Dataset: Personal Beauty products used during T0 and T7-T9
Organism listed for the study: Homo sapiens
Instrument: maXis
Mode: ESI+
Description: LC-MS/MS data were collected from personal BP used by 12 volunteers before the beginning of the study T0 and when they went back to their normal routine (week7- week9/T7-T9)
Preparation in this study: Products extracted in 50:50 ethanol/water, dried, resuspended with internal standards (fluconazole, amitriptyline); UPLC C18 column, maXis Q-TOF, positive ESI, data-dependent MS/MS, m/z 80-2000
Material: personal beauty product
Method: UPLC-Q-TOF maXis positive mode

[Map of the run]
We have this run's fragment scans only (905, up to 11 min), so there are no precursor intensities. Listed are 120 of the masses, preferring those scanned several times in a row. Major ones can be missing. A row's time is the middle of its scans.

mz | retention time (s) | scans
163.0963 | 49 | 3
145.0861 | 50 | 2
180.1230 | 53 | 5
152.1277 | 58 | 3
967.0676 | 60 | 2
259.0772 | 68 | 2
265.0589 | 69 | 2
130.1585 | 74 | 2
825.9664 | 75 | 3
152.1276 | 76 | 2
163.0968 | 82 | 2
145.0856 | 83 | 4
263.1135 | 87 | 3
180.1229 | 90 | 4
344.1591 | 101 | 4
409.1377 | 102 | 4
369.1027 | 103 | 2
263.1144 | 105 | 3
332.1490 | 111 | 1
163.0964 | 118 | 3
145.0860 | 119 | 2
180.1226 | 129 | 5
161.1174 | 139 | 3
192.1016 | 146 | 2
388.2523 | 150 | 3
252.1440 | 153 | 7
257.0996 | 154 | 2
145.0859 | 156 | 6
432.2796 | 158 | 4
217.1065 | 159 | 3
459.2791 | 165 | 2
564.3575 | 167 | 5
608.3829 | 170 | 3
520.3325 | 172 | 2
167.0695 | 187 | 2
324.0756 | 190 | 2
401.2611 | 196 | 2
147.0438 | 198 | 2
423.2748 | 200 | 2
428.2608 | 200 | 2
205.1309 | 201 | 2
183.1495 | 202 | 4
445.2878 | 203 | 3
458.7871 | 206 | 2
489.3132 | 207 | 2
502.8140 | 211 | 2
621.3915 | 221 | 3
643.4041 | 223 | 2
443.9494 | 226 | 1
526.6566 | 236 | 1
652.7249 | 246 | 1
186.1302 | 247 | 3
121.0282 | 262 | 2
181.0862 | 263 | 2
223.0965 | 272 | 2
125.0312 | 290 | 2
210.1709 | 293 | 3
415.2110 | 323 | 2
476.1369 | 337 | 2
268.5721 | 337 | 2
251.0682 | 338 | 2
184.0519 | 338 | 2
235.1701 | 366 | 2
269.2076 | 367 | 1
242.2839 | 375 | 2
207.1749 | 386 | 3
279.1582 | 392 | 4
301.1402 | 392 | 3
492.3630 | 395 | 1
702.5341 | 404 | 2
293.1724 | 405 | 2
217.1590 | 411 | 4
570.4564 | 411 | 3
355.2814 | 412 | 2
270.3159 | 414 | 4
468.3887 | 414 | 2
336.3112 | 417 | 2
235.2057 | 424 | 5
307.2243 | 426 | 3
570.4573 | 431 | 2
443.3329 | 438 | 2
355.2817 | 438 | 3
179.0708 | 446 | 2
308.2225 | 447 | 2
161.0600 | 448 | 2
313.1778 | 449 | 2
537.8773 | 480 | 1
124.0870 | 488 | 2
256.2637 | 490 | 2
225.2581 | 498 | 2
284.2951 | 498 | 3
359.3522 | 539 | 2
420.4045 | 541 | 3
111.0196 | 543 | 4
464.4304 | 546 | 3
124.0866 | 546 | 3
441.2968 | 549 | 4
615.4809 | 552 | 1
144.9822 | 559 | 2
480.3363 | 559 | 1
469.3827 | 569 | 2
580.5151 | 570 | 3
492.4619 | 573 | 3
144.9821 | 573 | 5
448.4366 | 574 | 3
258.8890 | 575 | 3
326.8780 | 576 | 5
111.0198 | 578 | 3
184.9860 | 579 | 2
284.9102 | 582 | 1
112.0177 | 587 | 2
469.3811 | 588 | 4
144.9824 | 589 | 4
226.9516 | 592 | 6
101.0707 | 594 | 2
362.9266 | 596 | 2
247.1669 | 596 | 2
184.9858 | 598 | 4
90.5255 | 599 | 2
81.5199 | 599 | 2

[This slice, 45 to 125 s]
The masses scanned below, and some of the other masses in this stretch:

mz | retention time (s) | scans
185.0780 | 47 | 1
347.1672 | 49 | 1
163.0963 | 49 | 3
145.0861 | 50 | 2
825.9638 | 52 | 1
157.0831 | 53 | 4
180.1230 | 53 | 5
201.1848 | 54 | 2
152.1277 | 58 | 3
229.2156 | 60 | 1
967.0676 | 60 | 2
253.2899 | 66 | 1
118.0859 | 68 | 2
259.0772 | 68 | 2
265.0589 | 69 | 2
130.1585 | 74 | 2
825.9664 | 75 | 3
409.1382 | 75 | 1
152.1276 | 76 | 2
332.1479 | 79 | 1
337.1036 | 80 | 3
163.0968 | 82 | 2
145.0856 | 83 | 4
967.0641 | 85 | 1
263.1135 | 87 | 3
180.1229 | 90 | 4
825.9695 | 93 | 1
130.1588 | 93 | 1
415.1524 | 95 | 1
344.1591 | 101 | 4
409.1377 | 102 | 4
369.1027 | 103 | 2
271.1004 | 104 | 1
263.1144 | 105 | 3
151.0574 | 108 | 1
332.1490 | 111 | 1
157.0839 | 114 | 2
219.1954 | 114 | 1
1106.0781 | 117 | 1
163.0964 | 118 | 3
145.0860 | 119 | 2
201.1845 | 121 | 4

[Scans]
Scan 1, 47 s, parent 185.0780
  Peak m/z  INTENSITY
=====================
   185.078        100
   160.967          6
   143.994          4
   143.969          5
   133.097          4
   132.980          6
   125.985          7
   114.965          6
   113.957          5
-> Ion formula probably C7H14NaO4+. This ion alone may not settle the call.

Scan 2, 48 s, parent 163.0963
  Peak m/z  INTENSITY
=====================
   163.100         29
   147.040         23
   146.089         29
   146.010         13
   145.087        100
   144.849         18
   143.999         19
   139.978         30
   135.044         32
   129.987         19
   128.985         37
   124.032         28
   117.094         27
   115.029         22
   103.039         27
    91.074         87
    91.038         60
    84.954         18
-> Likely formula C7H14O4 ([M+H]+, ion C7H15O4+).

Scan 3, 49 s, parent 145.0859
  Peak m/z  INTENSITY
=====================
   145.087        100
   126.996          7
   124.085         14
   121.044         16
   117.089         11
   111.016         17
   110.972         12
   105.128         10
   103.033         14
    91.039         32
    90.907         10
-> Elutes with scan 2, and together they fit one molecule, C7H14O4, as [M+H]+ there and [M+H-H2O]+ here. So this ion is probably C7H13O3+.

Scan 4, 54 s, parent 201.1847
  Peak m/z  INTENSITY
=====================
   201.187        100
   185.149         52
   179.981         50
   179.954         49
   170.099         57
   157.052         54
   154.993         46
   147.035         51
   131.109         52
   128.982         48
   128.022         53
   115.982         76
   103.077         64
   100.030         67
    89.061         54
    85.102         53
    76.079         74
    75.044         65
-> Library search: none. No confident formula. Fragments with one fitting formula: 103.077 C5H11O2+, 85.102 C6H13+, 75.044 C3H7O2+.

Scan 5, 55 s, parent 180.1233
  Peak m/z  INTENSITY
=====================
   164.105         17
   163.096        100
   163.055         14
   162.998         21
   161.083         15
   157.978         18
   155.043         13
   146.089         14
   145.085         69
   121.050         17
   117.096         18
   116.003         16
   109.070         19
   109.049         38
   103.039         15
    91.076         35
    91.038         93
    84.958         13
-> Comes out with scan 2, and the two masses fit one molecule, C7H14O4, as [M+H]+ there and [M+NH4]+ here. That would make the ion C7H18NO4+.
Fragment ions: 163.096: C7H15O4+ | 145.085: C7H13O3+ | 121.050: C4H9O4+ | 109.049: C3H9O4+ | 103.039: C4H7O3+ | 91.076: C4H11O2+ | 91.038: C3H7O3+

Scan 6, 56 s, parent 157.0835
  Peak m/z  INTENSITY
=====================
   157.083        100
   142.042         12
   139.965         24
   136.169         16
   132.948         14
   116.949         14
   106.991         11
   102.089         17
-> Ion formula probably C6H14NaO3+. This ion alone may not settle the call.

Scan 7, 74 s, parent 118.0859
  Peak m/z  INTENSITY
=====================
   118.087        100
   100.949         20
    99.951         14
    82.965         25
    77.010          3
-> Ion formula probably C5H12NO2+. A better scan would help confirm this.

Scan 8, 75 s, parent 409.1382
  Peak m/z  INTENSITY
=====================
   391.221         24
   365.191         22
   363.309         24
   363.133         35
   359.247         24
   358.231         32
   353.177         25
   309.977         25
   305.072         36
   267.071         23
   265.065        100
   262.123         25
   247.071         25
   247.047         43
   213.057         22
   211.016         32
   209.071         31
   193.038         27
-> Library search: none. Ranked ion formulas (unconfirmed): C20H20F3N2O4+ 0.35; C22H21N2O6+ 0.22. Mass differences fit CH2O2 to 363.133.

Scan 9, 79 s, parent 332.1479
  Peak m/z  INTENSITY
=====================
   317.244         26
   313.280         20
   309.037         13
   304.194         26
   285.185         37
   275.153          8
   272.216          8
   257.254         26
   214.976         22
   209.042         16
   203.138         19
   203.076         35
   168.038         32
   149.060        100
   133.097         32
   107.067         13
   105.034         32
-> Ion formula probably C18H22NO5+. A better scan would help confirm this. Some main peaks are unassigned, so the spectrum may be mixed.

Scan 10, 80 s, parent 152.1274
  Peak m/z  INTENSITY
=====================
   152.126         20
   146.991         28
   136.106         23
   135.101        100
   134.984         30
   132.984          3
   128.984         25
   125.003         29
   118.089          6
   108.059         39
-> Ion formula C6H18NO3+; adduct and structure open. A better scan would help confirm this.

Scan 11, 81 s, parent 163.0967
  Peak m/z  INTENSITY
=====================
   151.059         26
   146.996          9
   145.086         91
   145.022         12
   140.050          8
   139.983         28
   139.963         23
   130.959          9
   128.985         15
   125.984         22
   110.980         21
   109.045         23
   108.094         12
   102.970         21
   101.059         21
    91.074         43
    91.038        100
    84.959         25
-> Likely formula C7H14O4 ([M+H]+, ion C7H15O4+). (p = 0.83).
Fragment ions: 145.086: C7H13O3+ | 101.059: C5H9O2+ | 91.074: C4H11O2+ | 91.038: C3H7O3+
Possible structures for C7H14O4 [M+H]+ (probability): 1-butyrylglycerol, CCCC(=O)OCC(O)CO 0.12 | 2(S)-3'-hydroxybutan-2'-yl 2-hydroxypropanoate, CC(O)C(=O)OC(C)C(C)O 0.04 | not listed 0.84

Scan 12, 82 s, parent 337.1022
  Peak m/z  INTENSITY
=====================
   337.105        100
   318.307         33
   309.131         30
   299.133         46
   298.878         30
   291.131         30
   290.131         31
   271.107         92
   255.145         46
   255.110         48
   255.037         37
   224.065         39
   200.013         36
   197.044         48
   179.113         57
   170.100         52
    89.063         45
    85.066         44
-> Ion formula probably C18H18NaO5+. This ion alone may not settle the call. Some main peaks are unassigned, so the spectrum may be mixed.

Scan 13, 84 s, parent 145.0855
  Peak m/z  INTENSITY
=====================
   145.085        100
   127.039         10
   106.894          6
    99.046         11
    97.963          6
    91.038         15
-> Likely formula C7H12O3 ([M+H]+, ion C7H13O3+).

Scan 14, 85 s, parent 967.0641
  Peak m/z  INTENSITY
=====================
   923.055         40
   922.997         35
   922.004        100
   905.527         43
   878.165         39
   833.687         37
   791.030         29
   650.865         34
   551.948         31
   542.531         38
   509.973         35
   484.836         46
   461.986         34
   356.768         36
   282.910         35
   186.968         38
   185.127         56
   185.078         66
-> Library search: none. No confident formula. Mass differences fit C2H7N to 922.004, C6H8O6 to 791.030.

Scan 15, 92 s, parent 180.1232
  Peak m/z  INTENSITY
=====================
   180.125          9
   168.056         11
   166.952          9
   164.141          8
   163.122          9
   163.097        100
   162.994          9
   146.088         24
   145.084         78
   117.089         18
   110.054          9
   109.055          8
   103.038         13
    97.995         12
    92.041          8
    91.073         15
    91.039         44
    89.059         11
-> Ion formula probably C7H18NO4+. A better scan would help confirm this. (p = 0.88).
Fragment ions: 163.097: C7H15O4+ | 145.084: C7H13O3+ | 103.038: C4H7O3+ | 91.039: C3H7O3+ | 89.059: C4H9O2+

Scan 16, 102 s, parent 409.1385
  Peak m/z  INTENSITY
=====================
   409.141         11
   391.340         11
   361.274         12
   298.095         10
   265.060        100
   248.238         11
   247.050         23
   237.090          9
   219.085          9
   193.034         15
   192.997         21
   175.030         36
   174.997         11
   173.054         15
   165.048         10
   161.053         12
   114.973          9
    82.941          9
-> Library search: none. Ranked ion formulas (unconfirmed): C20H20F3N2O4+ 0.31. Fragments with one fitting formula: 173.054 C6H9N2O4+.

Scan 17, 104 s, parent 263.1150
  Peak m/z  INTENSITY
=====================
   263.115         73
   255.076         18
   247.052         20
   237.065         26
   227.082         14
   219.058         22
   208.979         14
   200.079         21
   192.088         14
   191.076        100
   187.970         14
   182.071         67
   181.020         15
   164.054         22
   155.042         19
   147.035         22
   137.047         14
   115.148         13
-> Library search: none. No confident formula. Fragments with one fitting formula: 115.148 C8H19+.

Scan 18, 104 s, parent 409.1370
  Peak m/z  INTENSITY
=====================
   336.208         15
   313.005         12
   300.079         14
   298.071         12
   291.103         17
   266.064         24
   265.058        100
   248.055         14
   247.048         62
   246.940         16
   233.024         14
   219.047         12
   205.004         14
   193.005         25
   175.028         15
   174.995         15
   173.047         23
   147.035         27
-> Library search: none. Ranked ion formulas (unconfirmed): C20H20F3N2O4+ 0.38.

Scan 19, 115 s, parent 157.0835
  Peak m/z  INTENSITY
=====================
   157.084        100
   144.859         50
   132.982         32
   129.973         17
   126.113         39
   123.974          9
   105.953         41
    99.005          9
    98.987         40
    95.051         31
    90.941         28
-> Ion formula probably C6H14NaO3+. This ion alone may not settle the call. Some main peaks are unassigned, so the spectrum may be mixed.

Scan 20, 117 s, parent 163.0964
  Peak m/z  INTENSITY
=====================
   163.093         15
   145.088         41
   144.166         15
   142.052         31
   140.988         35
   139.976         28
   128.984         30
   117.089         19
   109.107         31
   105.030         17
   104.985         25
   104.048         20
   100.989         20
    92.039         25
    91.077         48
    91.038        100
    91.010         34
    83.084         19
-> Likely formula C7H14O4 ([M+H]+, ion C7H15O4+). Some main peaks are unassigned, so the spectrum may be mixed.

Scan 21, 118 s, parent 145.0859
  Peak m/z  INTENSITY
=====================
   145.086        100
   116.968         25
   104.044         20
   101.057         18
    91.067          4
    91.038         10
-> Ion formula probably C7H13O3+.

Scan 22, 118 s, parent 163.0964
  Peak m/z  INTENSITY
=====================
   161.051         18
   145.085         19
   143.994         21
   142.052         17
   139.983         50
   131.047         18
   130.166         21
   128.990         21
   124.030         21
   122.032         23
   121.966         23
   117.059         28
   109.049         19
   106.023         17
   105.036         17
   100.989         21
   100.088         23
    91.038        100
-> Ion formula probably C7H15O4+. Some main peaks are unassigned, so the spectrum may be mixed.

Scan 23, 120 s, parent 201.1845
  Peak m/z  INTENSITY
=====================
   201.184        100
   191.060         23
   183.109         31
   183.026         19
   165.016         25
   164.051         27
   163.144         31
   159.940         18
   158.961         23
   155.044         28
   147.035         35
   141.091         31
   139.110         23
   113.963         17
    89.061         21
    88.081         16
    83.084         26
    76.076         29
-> Ion formula probably C12H25O2+. A better scan would help confirm this. Some main peaks are unassigned, so the spectrum may be mixed.

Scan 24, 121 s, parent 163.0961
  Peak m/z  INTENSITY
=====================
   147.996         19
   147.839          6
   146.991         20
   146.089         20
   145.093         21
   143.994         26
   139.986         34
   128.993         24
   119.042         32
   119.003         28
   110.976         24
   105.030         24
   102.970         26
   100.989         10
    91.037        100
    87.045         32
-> Ion formula probably C7H15O4+. A better scan would help confirm this. Some main peaks are unassigned, so the spectrum may be mixed.

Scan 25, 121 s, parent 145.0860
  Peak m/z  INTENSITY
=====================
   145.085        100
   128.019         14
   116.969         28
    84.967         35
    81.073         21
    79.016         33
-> Likely formula C7H12O3 ([M+H]+, ion C7H13O3+).

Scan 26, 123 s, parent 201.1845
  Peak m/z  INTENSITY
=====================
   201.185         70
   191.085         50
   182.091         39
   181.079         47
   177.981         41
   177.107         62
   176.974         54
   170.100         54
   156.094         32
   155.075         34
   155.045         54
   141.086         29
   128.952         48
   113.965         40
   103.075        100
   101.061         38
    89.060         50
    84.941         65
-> Ion formula probably C12H25O2+. Some main peaks are unassigned, so the spectrum may be mixed.

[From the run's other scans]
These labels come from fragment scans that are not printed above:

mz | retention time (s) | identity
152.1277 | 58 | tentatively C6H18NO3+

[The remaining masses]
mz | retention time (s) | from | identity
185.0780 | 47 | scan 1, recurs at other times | tentatively C7H14NaO4+ (perhaps background, or a peak's tail)
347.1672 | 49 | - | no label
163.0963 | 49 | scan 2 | probably C7H14O4 [M+H]+
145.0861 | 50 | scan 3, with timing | probably [M+H-H2O]+ of the molecule that gives 163.0963 (C7H14O4)
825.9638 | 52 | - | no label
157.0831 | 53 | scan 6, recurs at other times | tentatively C6H14NaO3+ (perhaps background, or a peak's tail)
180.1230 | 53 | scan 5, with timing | probably [M+NH4]+ of the molecule that gives 163.0963 (C7H14O4)
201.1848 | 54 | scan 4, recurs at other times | no label (perhaps background, or a peak's tail)
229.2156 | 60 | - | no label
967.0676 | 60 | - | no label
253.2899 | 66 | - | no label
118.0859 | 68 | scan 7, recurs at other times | tentatively C5H12NO2+ (perhaps background, or a peak's tail)
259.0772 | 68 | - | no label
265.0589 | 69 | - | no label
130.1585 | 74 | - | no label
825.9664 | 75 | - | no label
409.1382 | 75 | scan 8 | no label
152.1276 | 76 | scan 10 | probably C6H18NO3+
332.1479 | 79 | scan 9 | tentatively C18H22NO5+ (the spectrum may be mixed)
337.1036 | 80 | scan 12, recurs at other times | tentatively C18H18NaO5+ (the spectrum may be mixed) (perhaps background, or a peak's tail)
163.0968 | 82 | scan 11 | probably C7H14O4 [M+H]+
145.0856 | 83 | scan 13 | probably C7H12O3 [M+H]+
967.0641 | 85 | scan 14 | no label
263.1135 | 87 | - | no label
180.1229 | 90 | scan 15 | tentatively C7H18NO4+
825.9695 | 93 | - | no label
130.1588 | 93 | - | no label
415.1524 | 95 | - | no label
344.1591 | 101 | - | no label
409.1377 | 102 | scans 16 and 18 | no label
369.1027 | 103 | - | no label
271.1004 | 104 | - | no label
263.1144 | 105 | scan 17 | no label
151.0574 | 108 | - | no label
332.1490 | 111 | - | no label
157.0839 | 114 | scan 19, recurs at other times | tentatively C6H14NaO3+ (the spectrum may be mixed) (perhaps background, or a peak's tail)
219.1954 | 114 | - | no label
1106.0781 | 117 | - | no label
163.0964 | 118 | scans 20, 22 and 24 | probably C7H14O4 [M+H]+ (the spectrum may be mixed)
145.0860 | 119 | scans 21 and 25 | probably C7H12O3 [M+H]+
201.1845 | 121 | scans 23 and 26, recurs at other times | tentatively C12H25O2+ (the spectrum may be mixed) (perhaps background, or a peak's tail)

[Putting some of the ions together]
- At 49 s, 3 masses probably come from one molecule, C7H14O4: 163.0963 [M+H]+, 180.1230 [M+NH4]+ and 145.0861 [M+H-H2O]+.